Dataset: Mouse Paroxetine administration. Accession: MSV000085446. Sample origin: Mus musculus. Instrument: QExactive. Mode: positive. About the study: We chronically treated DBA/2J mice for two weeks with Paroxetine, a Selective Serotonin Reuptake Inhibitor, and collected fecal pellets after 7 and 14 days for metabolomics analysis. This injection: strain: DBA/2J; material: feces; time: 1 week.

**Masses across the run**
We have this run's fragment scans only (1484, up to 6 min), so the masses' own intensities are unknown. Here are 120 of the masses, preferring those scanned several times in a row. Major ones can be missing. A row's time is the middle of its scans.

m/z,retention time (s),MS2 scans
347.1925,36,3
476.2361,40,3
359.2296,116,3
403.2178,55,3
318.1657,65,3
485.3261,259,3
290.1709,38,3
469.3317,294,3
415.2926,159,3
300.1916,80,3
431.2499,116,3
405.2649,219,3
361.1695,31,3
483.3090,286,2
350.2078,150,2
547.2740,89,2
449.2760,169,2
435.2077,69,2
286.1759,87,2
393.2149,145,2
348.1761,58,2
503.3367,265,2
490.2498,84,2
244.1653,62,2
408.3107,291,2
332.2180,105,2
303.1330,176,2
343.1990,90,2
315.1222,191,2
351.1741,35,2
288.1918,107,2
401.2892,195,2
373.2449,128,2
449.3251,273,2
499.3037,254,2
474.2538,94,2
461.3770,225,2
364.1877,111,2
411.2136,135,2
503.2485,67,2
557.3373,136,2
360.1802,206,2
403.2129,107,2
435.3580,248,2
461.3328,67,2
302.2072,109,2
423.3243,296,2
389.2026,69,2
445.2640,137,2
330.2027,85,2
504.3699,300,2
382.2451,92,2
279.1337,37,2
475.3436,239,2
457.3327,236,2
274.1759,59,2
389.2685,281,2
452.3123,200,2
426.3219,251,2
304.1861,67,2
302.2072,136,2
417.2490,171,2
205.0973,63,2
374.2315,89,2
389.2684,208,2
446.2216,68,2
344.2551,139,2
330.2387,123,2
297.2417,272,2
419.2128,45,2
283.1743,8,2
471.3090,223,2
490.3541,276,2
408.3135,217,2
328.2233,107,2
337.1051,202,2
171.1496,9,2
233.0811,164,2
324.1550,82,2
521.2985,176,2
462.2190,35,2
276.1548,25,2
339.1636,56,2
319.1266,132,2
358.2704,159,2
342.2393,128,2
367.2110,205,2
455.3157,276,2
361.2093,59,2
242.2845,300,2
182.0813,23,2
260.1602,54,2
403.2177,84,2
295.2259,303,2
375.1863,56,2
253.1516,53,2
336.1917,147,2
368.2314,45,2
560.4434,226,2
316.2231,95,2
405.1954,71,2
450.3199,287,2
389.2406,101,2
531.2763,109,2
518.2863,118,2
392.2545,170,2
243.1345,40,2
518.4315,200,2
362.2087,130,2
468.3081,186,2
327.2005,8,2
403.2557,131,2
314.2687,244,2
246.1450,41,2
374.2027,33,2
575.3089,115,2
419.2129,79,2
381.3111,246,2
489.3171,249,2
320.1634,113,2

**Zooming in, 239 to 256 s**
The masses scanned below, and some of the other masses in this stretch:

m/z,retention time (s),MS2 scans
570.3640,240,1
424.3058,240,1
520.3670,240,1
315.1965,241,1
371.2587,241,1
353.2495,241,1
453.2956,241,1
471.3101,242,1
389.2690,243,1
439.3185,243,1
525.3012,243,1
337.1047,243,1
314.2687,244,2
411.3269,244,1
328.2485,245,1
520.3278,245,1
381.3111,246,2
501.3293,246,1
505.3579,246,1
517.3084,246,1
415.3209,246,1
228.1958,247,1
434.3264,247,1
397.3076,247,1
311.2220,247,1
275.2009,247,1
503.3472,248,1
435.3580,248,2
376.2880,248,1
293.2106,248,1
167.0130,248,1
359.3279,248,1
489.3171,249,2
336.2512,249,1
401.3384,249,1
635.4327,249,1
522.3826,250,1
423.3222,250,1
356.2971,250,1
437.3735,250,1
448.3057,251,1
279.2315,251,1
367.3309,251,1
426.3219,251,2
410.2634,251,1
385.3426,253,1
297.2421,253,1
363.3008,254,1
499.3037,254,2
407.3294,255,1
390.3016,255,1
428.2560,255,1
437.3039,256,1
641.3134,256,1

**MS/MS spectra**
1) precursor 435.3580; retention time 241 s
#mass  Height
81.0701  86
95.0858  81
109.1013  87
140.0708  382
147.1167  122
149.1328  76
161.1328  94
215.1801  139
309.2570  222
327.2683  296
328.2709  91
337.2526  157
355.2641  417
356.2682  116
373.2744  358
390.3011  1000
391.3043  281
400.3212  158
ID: Likely formula C26H43NO3 ([M+NH4]+, ion C26H47N2O3+). Class: Steroids and steroid derivatives.
Annotated peaks:
81.0701 C6H9+
95.0858 C7H11+
109.1013 C8H13+
140.0708 C7H10NO2+
147.1167 C11H15+
149.1328 C11H17+
161.1328 C12H17+
215.1801 C16H23+
309.2570 C23H33+
327.2683 C23H35O+
390.3011 C24H40NO3+ (C2H7N lost)
400.3212 C26H42NO2+ (H2O + NH3 lost)
Possible structures for C26H43NO3 [M+NH4]+ (probability):
CC(CCC(=O)N(C)C)C1CCC2C3CCC4CC(O)CCC4(C)C3CC(=O)C12C (in silico): 0.18
something else: 0.82

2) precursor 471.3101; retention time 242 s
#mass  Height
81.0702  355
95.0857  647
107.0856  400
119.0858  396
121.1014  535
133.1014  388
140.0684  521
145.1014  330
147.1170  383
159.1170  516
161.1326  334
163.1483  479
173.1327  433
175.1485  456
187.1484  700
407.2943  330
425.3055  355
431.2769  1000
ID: Losses from the precursor: CH2O2 to 425.3055, CH2O2 + H2O to 407.2943. Small ions: 173.1327 C13H17+, 163.1483 C12H19+, 161.1326 C12H17+, 159.1170 C12H15+, 147.1170 C11H15+, 145.1014 C11H13+, 133.1014 C10H13+, 121.1014 C9H13+, 119.0858 C9H11+, 107.0856 C8H11+, 95.0857 C7H11+, 81.0702 C6H9+.

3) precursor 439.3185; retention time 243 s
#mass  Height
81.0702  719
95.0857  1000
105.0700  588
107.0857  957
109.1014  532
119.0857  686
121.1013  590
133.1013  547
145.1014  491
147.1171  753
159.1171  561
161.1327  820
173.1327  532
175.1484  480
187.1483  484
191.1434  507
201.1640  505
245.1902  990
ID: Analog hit: 3-Hydroxy-11-ursen-28,13-olide | CC1CCC23CCC4(C)C5(C)CCC6C(C)(C)C(O)CCC6(C)C5C=CC4(OC2=O)C3C1C | [M+H-H2O]+ | delta +1.9793 | +O -CH2. That gives C29H43O3+. The formula is firmer than the structure.
Annotated peaks:
81.0702 C6H9+
95.0857 C7H11+
105.0700 C8H9+
107.0857 C8H11+
109.1014 C8H13+
119.0857 C9H11+
121.1013 C9H13+
133.1013 C10H13+
145.1014 C11H13+
147.1171 C11H15+
159.1171 C12H15+
161.1327 C12H17+
173.1327 C13H17+
175.1484 C13H19+
187.1483 C14H19+
191.1434 C13H19O+
201.1640 C15H21+
245.1902 C17H25O+

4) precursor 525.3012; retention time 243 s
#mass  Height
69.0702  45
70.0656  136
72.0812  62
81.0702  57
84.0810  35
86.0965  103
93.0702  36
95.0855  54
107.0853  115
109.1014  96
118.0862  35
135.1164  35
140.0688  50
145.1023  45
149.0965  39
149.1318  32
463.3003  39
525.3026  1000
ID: Small ions: 149.0965 C10H13O+, 135.1164 C10H15+, 118.0862 C5H12NO2+, 109.1014 C8H13+, 107.0853 C8H11+, 95.0855 C7H11+, 93.0702 C7H9+, 86.0965 C5H12N+, 84.0810 C5H10N+, 81.0702 C6H9+, 72.0812 C4H10N+, 70.0656 C4H8N+, 69.0702 C5H9+. Commonly read as 86.0965 (leucine or isoleucine immonium), 84.0810 (lysine or pipecolate immonium), 70.0656 (proline immonium), though other structures fit.

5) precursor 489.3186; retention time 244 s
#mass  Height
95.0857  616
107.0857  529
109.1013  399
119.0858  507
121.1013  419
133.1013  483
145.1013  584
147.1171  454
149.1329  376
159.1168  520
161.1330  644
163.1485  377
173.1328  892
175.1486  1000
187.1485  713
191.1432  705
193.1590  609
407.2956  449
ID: Small ions: 173.1328 C13H17+, 163.1485 C12H19+, 161.1330 C12H17+, 159.1168 C12H15+, 149.1329 C11H17+, 147.1171 C11H15+, 145.1013 C11H13+, 133.1013 C10H13+, 121.1013 C9H13+, 119.0858 C9H11+, 109.1013 C8H13+, 107.0857 C8H11+, 95.0857 C7H11+. Candidate ion formulas, none certain: C24H45N2O8+ 0.08.

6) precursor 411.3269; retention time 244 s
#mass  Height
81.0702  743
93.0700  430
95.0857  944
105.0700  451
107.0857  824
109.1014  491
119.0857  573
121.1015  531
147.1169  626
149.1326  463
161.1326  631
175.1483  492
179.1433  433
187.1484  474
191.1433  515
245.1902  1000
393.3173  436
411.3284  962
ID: The ion is C28H43O2+.
Annotated peaks:
81.0702 C6H9+
93.0700 C7H9+
95.0857 C7H11+
105.0700 C8H9+
107.0857 C8H11+
109.1014 C8H13+
119.0857 C9H11+
121.1015 C9H13+
147.1169 C11H15+
149.1326 C11H17+
161.1326 C12H17+
175.1483 C13H19+
179.1433 C12H19O+
187.1484 C14H19+
191.1433 C13H19O+
245.1902 C17H25O+
393.3173 C28H41O+ (H2O lost)
411.3284 C28H43O2+ (precursor)

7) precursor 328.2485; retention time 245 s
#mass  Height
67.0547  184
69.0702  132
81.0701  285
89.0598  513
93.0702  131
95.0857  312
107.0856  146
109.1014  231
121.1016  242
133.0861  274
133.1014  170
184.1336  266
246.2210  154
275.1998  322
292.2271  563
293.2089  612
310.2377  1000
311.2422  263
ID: Likely formula C18H33NO4 ([M+H]+, ion C18H34NO4+).
Annotated peaks:
67.0547 C5H7+
69.0702 C5H9+
81.0701 C6H9+
93.0702 C7H9+
95.0857 C7H11+
107.0856 C8H11+
109.1014 C8H13+
121.1016 C9H13+
133.1014 C10H13+
184.1336 C10H18NO2+
246.2210 C17H28N+
275.1998 C18H27O2+ (2 H2O + NH3 lost)
292.2271 C18H30NO2+ (2 H2O lost)
310.2377 C18H32NO3+ (H2O lost)
Possible structures for C18H33NO4 [M+H]+ (probability):
10-nitrooleic acid, CCCCCCCCC(=CCCCCCCCC(=O)O)[N+](=O)[O-]: 0.17
something else: 0.83

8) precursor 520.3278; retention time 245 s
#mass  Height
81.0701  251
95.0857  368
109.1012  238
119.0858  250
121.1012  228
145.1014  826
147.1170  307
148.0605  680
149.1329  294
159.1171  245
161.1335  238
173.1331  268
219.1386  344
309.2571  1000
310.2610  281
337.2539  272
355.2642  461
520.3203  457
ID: Likely formula C29H45NO7 ([M+H]+, ion C29H46NO7+). Class: Steroids and steroid derivatives.
Annotated peaks:
81.0701 C6H9+
95.0857 C7H11+
109.1012 C8H13+
119.0858 C9H11+
121.1012 C9H13+
145.1014 C11H13+
147.1170 C11H15+
148.0605 C5H10NO4+
149.1329 C11H17+
159.1171 C12H15+
161.1335 C12H17+
173.1331 C13H17+
219.1386 C14H19O2+
309.2571 C23H33+
337.2539 C24H33O+
355.2642 C24H35O2+
Possible structures for C29H45NO7 [M+H]+ (probability):
CC(=CCC(=O)NC(CCC(=O)O)C(=O)O)C1CCC2C3C(O)CC4CC(O)CCC4(C)C3CCC12C (in silico): 0.09
CC(CCC(=O)NC(CCC(=O)O)C(=O)O)C1CCC2C3CCC4CC(O)CCC4(C)C3CC(=O)C12C (in silico): 0.05
something else: 0.86

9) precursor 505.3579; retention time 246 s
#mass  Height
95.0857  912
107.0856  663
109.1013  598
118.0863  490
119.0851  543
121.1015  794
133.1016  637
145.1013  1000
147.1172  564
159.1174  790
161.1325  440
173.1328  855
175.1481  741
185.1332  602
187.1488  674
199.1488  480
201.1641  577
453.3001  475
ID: Small ions: 173.1328 C13H17+, 161.1325 C12H17+, 159.1174 C12H15+, 147.1172 C11H15+, 145.1013 C11H13+, 133.1016 C10H13+, 121.1015 C9H13+, 119.0851 C9H11+, 118.0863 C5H12NO2+, 109.1013 C8H13+, 107.0856 C8H11+, 95.0857 C7H11+.

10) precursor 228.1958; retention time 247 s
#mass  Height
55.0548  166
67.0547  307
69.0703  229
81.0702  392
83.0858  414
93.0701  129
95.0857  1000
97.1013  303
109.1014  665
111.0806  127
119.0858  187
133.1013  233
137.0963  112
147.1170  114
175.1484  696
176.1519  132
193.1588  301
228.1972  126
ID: The ion is C13H26NO2+. Class: Fatty Acyls.
Annotated peaks:
55.0548 C4H7+
67.0547 C5H7+
69.0703 C5H9+
81.0702 C6H9+
83.0858 C6H11+
93.0701 C7H9+
95.0857 C7H11+
97.1013 C7H13+
109.1014 C8H13+
111.0806 C7H11O+
119.0858 C9H11+
133.1013 C10H13+
147.1170 C11H15+
175.1484 C13H19+ (2 H2O + NH3 lost)
193.1588 C13H21O+ (H2O + NH3 lost)
228.1972 C13H26NO2+ (precursor)

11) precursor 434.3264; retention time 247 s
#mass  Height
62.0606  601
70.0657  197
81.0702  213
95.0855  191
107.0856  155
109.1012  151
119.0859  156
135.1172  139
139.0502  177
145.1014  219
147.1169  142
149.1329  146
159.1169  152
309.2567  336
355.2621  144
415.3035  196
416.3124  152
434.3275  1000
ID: The ion is C26H44NO4+. Class: Steroids and steroid derivatives.
Annotated peaks:
62.0606 C2H8NO+
70.0657 C4H8N+
81.0702 C6H9+
95.0855 C7H11+
107.0856 C8H11+
109.1012 C8H13+
119.0859 C9H11+
135.1172 C10H15+
145.1014 C11H13+
147.1169 C11H15+
149.1329 C11H17+
159.1169 C12H15+
309.2567 C23H33+
355.2621 C24H35O2+
434.3275 C26H44NO4+ (precursor)

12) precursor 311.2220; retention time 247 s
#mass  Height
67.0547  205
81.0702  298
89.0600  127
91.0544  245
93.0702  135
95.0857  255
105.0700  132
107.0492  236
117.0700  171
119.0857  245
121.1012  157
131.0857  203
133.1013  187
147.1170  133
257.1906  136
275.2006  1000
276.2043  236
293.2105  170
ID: The ion is C18H31O4+. Class: Fatty Acyls.
Annotated peaks:
67.0547 C5H7+
81.0702 C6H9+
91.0544 C7H7+
93.0702 C7H9+
95.0857 C7H11+
105.0700 C8H9+
107.0492 C7H7O+
117.0700 C9H9+
119.0857 C9H11+
121.1012 C9H13+
131.0857 C10H11+
133.1013 C10H13+
147.1170 C11H15+
257.1906 C18H25O+ (3 H2O lost)
275.2006 C18H27O2+ (2 H2O lost)
293.2105 C18H29O3+ (H2O lost)

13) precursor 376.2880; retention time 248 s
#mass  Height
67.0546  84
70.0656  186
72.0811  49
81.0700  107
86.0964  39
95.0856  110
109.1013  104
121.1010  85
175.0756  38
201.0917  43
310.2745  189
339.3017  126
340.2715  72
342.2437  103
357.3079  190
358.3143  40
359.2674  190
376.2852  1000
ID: Small ions: 121.1010 C9H13+, 109.1013 C8H13+, 95.0856 C7H11+, 86.0964 C5H12N+, 81.0700 C6H9+, 72.0811 C4H10N+, 70.0656 C4H8N+, 67.0546 C5H7+. Commonly read as 86.0964 (leucine or isoleucine immonium), 70.0656 (proline immonium), though other structures fit.

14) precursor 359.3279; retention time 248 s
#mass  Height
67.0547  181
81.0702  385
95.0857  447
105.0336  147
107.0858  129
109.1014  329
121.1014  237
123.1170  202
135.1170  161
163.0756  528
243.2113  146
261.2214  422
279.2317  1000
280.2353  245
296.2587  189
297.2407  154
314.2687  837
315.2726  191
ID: Small ions: 135.1170 C10H15+, 123.1170 C9H15+, 121.1014 C9H13+, 109.1014 C8H13+, 107.0858 C8H11+, 95.0857 C7H11+, 81.0702 C6H9+, 67.0547 C5H7+.

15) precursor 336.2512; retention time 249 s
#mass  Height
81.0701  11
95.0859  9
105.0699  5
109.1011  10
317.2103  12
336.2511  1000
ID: The ion is C18H35NNaO3+. This ion alone may not settle the call.
Annotated peaks:
81.0701 C6H9+
95.0859 C7H11+
105.0699 C8H9+
109.1011 C8H13+
336.2511 C18H35NNaO3+ (precursor)

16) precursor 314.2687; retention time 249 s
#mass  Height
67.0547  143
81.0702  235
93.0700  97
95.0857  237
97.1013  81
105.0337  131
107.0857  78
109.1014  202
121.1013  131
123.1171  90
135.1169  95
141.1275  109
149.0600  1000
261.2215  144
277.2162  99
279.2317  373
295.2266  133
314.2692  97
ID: The ion is C18H36NO3+.
Annotated peaks:
67.0547 C5H7+
81.0702 C6H9+
93.0700 C7H9+
95.0857 C7H11+
97.1013 C7H13+
105.0337 C7H5O+
107.0857 C8H11+
109.1014 C8H13+
121.1013 C9H13+
123.1171 C9H15+
135.1169 C10H15+
141.1275 C9H17O+
261.2215 C18H29O+ (2 H2O + NH3 lost)
279.2317 C18H31O2+ (H2O + NH3 lost)
314.2692 C18H36NO3+ (precursor)

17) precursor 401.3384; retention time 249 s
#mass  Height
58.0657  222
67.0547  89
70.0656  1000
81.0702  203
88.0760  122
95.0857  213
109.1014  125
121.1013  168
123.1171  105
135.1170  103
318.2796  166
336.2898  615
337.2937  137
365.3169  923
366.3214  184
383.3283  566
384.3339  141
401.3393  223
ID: Likely formula C22H44N2O4 ([M+H]+, ion C22H45N2O4+).
Annotated peaks:
58.0657 C3H8N+
67.0547 C5H7+
70.0656 C4H8N+
81.0702 C6H9+
88.0760 C4H10NO+
95.0857 C7H11+
109.1014 C8H13+
121.1013 C9H13+
123.1171 C9H15+
135.1170 C10H15+
318.2796 C21H36NO+
336.2898 C21H38NO2+
365.3169 C22H41N2O2+ (2 H2O lost)
383.3283 C22H43N2O3+ (H2O lost)
401.3393 C22H45N2O4+ (precursor)

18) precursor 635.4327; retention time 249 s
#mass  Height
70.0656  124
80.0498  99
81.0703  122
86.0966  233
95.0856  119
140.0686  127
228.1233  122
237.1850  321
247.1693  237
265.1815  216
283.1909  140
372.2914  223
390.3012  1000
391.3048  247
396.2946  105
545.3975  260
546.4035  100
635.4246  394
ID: Small ions: 95.0856 C7H11+, 86.0966 C5H12N+, 81.0703 C6H9+, 80.0498 C5H6N+, 70.0656 C4H8N+. Commonly read as 86.0966 (leucine or isoleucine immonium), though other structures fit.

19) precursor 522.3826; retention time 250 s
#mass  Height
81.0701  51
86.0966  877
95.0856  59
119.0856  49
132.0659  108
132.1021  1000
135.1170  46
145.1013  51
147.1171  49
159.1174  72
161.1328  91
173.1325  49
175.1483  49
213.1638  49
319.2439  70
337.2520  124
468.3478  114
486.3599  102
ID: Likely formula C30H51NO6 ([M+H]+, ion C30H52NO6+). Class: Steroids and steroid derivatives.
Annotated peaks:
81.0701 C6H9+
86.0966 C5H12N+
95.0856 C7H11+
119.0856 C9H11+
132.0659 C5H10NO3+
132.1021 C6H14NO2+
135.1170 C10H15+
145.1013 C11H13+
147.1171 C11H15+
159.1174 C12H15+
161.1328 C12H17+
173.1325 C13H17+
175.1483 C13H19+
213.1638 C16H21+
468.3478 C30H46NO3+ (3 H2O lost)
486.3599 C30H48NO4+ (2 H2O lost)
Possible structures for C30H51NO6 [M+H]+ (probability):
CC(C)CC(NC(=O)CCC(C)C1CCC2C3C(O)C(O)C4CC(O)CCC4(C)C3CCC12C)C(=O)O (in silico): 0.20
Ile/Leu-gMCA, CCC(C)C(NC(=O)CCC(C)C1CCC2C3C(O)C(O)C4CC(O)CCC4(C)C3CCC12C)C(=O)O (in silico): 0.03
something else: 0.77

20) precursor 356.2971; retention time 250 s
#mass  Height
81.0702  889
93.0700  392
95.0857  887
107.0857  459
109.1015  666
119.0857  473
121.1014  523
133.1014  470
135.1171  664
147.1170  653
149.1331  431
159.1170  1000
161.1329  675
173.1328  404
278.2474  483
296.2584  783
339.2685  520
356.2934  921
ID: Likely formula C24H41NO3 ([M+H-2H2O]+, ion C24H38NO+). Class: Steroids and steroid derivatives.
Annotated peaks:
81.0702 C6H9+
93.0700 C7H9+
95.0857 C7H11+
107.0857 C8H11+
109.1015 C8H13+
119.0857 C9H11+
121.1014 C9H13+
133.1014 C10H13+
135.1171 C10H15+
147.1170 C11H15+
149.1331 C11H17+
159.1170 C12H15+
161.1329 C12H17+
173.1328 C13H17+
278.2474 C18H32NO+ (C6H6 lost)
339.2685 C24H35O+ (NH3 lost)
356.2934 C24H38NO+ (precursor)
Possible structures (probability):
CC(CCC(N)=O)C1CCC2C3CC(O)C4CC(O)CCC4(C)C3CCC12C as [M+H-2H2O]+ (in silico): 0.08
CC(CCC(N)=O)C1CCC2C3C(O)CC4CC(O)CCC4(C)C3CCC12C as [M+H-2H2O]+: 0.04
CC(CCC(N)=O)C1CCC2C3CC=C4CC(O)CCC4(C)C3CCC12C as [M+H-H2O]+: 0.03
something else: 0.85

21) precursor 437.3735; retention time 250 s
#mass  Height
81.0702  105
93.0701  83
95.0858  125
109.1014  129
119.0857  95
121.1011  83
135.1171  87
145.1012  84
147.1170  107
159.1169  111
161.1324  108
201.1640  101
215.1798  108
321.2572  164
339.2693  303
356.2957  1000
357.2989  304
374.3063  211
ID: [M+NH4]+ of C26H45NO3; probably CC(CCC(=O)N(C)C)C1CCC2C3CCC4CC(O)CCC4(C)C3CC(O)C12C or a near isomer. Class: Steroids and steroid derivatives.
Annotated peaks:
81.0702 C6H9+
93.0701 C7H9+
95.0858 C7H11+
109.1014 C8H13+
119.0857 C9H11+
121.1011 C9H13+
135.1171 C10H15+
145.1012 C11H13+
147.1170 C11H15+
159.1169 C12H15+
161.1324 C12H17+
201.1640 C15H21+
215.1798 C16H23+
356.2957 C24H38NO+
374.3063 C24H40NO2+
Possible structures for C26H45NO3 [M+NH4]+ (probability):
CC(CCC(=O)N(C)C)C1CCC2C3CCC4CC(O)CCC4(C)C3CC(O)C12C: 0.35
something else: 0.65

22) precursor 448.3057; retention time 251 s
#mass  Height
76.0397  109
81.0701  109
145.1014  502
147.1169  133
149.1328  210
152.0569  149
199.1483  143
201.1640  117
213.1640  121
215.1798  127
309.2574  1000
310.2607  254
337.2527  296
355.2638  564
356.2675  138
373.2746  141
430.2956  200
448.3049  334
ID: The ion is C26H42NO5+. Class: Steroids and steroid derivatives.
Annotated peaks:
76.0397 C2H6NO2+
81.0701 C6H9+
145.1014 C11H13+
147.1169 C11H15+
149.1328 C11H17+
199.1483 C15H19+
201.1640 C15H21+
213.1640 C16H21+
215.1798 C16H23+
309.2574 C23H33+
337.2527 C24H33O+
355.2638 C24H35O2+ (C2H7NO3 lost)
373.2746 C24H37O3+ (C2H5NO2 lost)
430.2956 C26H40NO4+ (H2O lost)
448.3049 C26H42NO5+ (precursor)

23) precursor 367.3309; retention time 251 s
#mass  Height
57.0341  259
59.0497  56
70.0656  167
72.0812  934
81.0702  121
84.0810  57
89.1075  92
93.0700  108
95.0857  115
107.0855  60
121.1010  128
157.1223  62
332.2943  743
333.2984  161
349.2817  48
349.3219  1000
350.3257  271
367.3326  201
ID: The ion is C22H43N2O2+.
Annotated peaks:
57.0341 C3H5O+
59.0497 C3H7O+
70.0656 C4H8N+
72.0812 C4H10N+
81.0702 C6H9+
84.0810 C5H10N+
89.1075 C4H13N2+
93.0700 C7H9+
95.0857 C7H11+
107.0855 C8H11+
121.1010 C9H13+
157.1223 C9H17O2+
332.2943 C22H38NO+ (H2O + NH3 lost)
349.3219 C22H41N2O+ (H2O lost)
367.3326 C22H43N2O2+ (precursor)

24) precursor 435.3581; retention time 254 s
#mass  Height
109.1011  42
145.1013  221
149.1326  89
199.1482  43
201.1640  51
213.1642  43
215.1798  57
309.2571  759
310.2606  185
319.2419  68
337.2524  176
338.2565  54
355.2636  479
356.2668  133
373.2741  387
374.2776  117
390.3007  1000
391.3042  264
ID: Likely formula C26H43NO3 ([M+NH4]+, ion C26H47N2O3+). Class: Steroids and steroid derivatives.
Annotated peaks:
109.1011 C8H13+
145.1013 C11H13+
149.1326 C11H17+
199.1482 C15H19+
201.1640 C15H21+
213.1642 C16H21+
215.1798 C16H23+
309.2571 C23H33+
390.3007 C24H40NO3+ (C2H7N lost)
Possible structures for C26H43NO3 [M+NH4]+ (probability):
CC(CCC(=O)N(C)C)C1CCC2C3CCC4CC(O)CCC4(C)C3CC(=O)C12C (in silico): 0.18
something else: 0.82

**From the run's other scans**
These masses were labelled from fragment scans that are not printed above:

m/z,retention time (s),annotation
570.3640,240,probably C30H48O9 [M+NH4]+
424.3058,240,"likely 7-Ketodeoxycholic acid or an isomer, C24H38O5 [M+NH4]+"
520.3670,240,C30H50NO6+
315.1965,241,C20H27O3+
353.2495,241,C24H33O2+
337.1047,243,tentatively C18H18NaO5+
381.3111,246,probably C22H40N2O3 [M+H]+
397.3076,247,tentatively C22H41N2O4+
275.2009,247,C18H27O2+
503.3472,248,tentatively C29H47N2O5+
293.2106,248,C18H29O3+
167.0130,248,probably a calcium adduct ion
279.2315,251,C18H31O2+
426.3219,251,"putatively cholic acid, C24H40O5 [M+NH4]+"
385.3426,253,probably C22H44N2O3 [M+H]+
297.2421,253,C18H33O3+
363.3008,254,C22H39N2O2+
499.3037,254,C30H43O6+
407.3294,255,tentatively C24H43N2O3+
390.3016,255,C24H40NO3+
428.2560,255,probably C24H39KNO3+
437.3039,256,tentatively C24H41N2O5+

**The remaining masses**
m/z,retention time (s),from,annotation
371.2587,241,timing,probably [M+H-2H2O]+ of the molecule that gives 424.3058 (likely 7-Ketodeoxycholic acid or an isomer)
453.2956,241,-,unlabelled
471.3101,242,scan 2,unlabelled
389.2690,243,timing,probably [M+H-H2O]+ of the molecule that gives 424.3058 (likely 7-Ketodeoxycholic acid or an isomer)
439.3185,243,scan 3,C29H43O3+
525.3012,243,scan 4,unlabelled
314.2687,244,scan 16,C18H36NO3+
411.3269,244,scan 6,C28H43O2+
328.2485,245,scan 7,probably C18H33NO4 [M+H]+
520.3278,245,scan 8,probably C29H45NO7 [M+H]+
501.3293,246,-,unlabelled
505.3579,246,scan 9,unlabelled
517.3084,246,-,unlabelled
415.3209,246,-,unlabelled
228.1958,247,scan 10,C13H26NO2+
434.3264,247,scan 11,C26H44NO4+
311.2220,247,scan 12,C18H31O4+
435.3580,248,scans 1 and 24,probably C26H43NO3 [M+NH4]+
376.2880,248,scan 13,unlabelled
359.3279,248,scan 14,unlabelled
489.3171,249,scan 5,unlabelled
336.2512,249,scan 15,probably C18H35NNaO3+
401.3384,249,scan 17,probably C22H44N2O4 [M+H]+
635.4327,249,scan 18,unlabelled
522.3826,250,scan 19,probably C30H51NO6 [M+H]+
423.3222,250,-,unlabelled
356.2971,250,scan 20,probably C24H41NO3 [M+H-2H2O]+
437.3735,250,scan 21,"likely CC(CCC(=O)N(C)C)C1CCC2C3CCC4CC(O)CCC4(C)C3CC(O)C12C or an isomer, C26H45NO3 [M+NH4]+"
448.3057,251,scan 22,C26H42NO5+
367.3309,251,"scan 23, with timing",probably [M+H-H2O]+ of the molecule that gives 385.3426 (C22H44N2O3)
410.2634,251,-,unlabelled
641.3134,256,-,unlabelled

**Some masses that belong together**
- At 240 s, 3 masses probably come from one molecule, likely 7-Ketodeoxycholic acid or an isomer (C24H38O5): 424.3058 [M+NH4]+, 389.2690 [M+H-H2O]+ and 371.2587 [M+H-2H2O]+.
- At 253 s, 2 masses probably come from one molecule, C22H44N2O3: 385.3426 [M+H]+ and 367.3309 [M+H-H2O]+.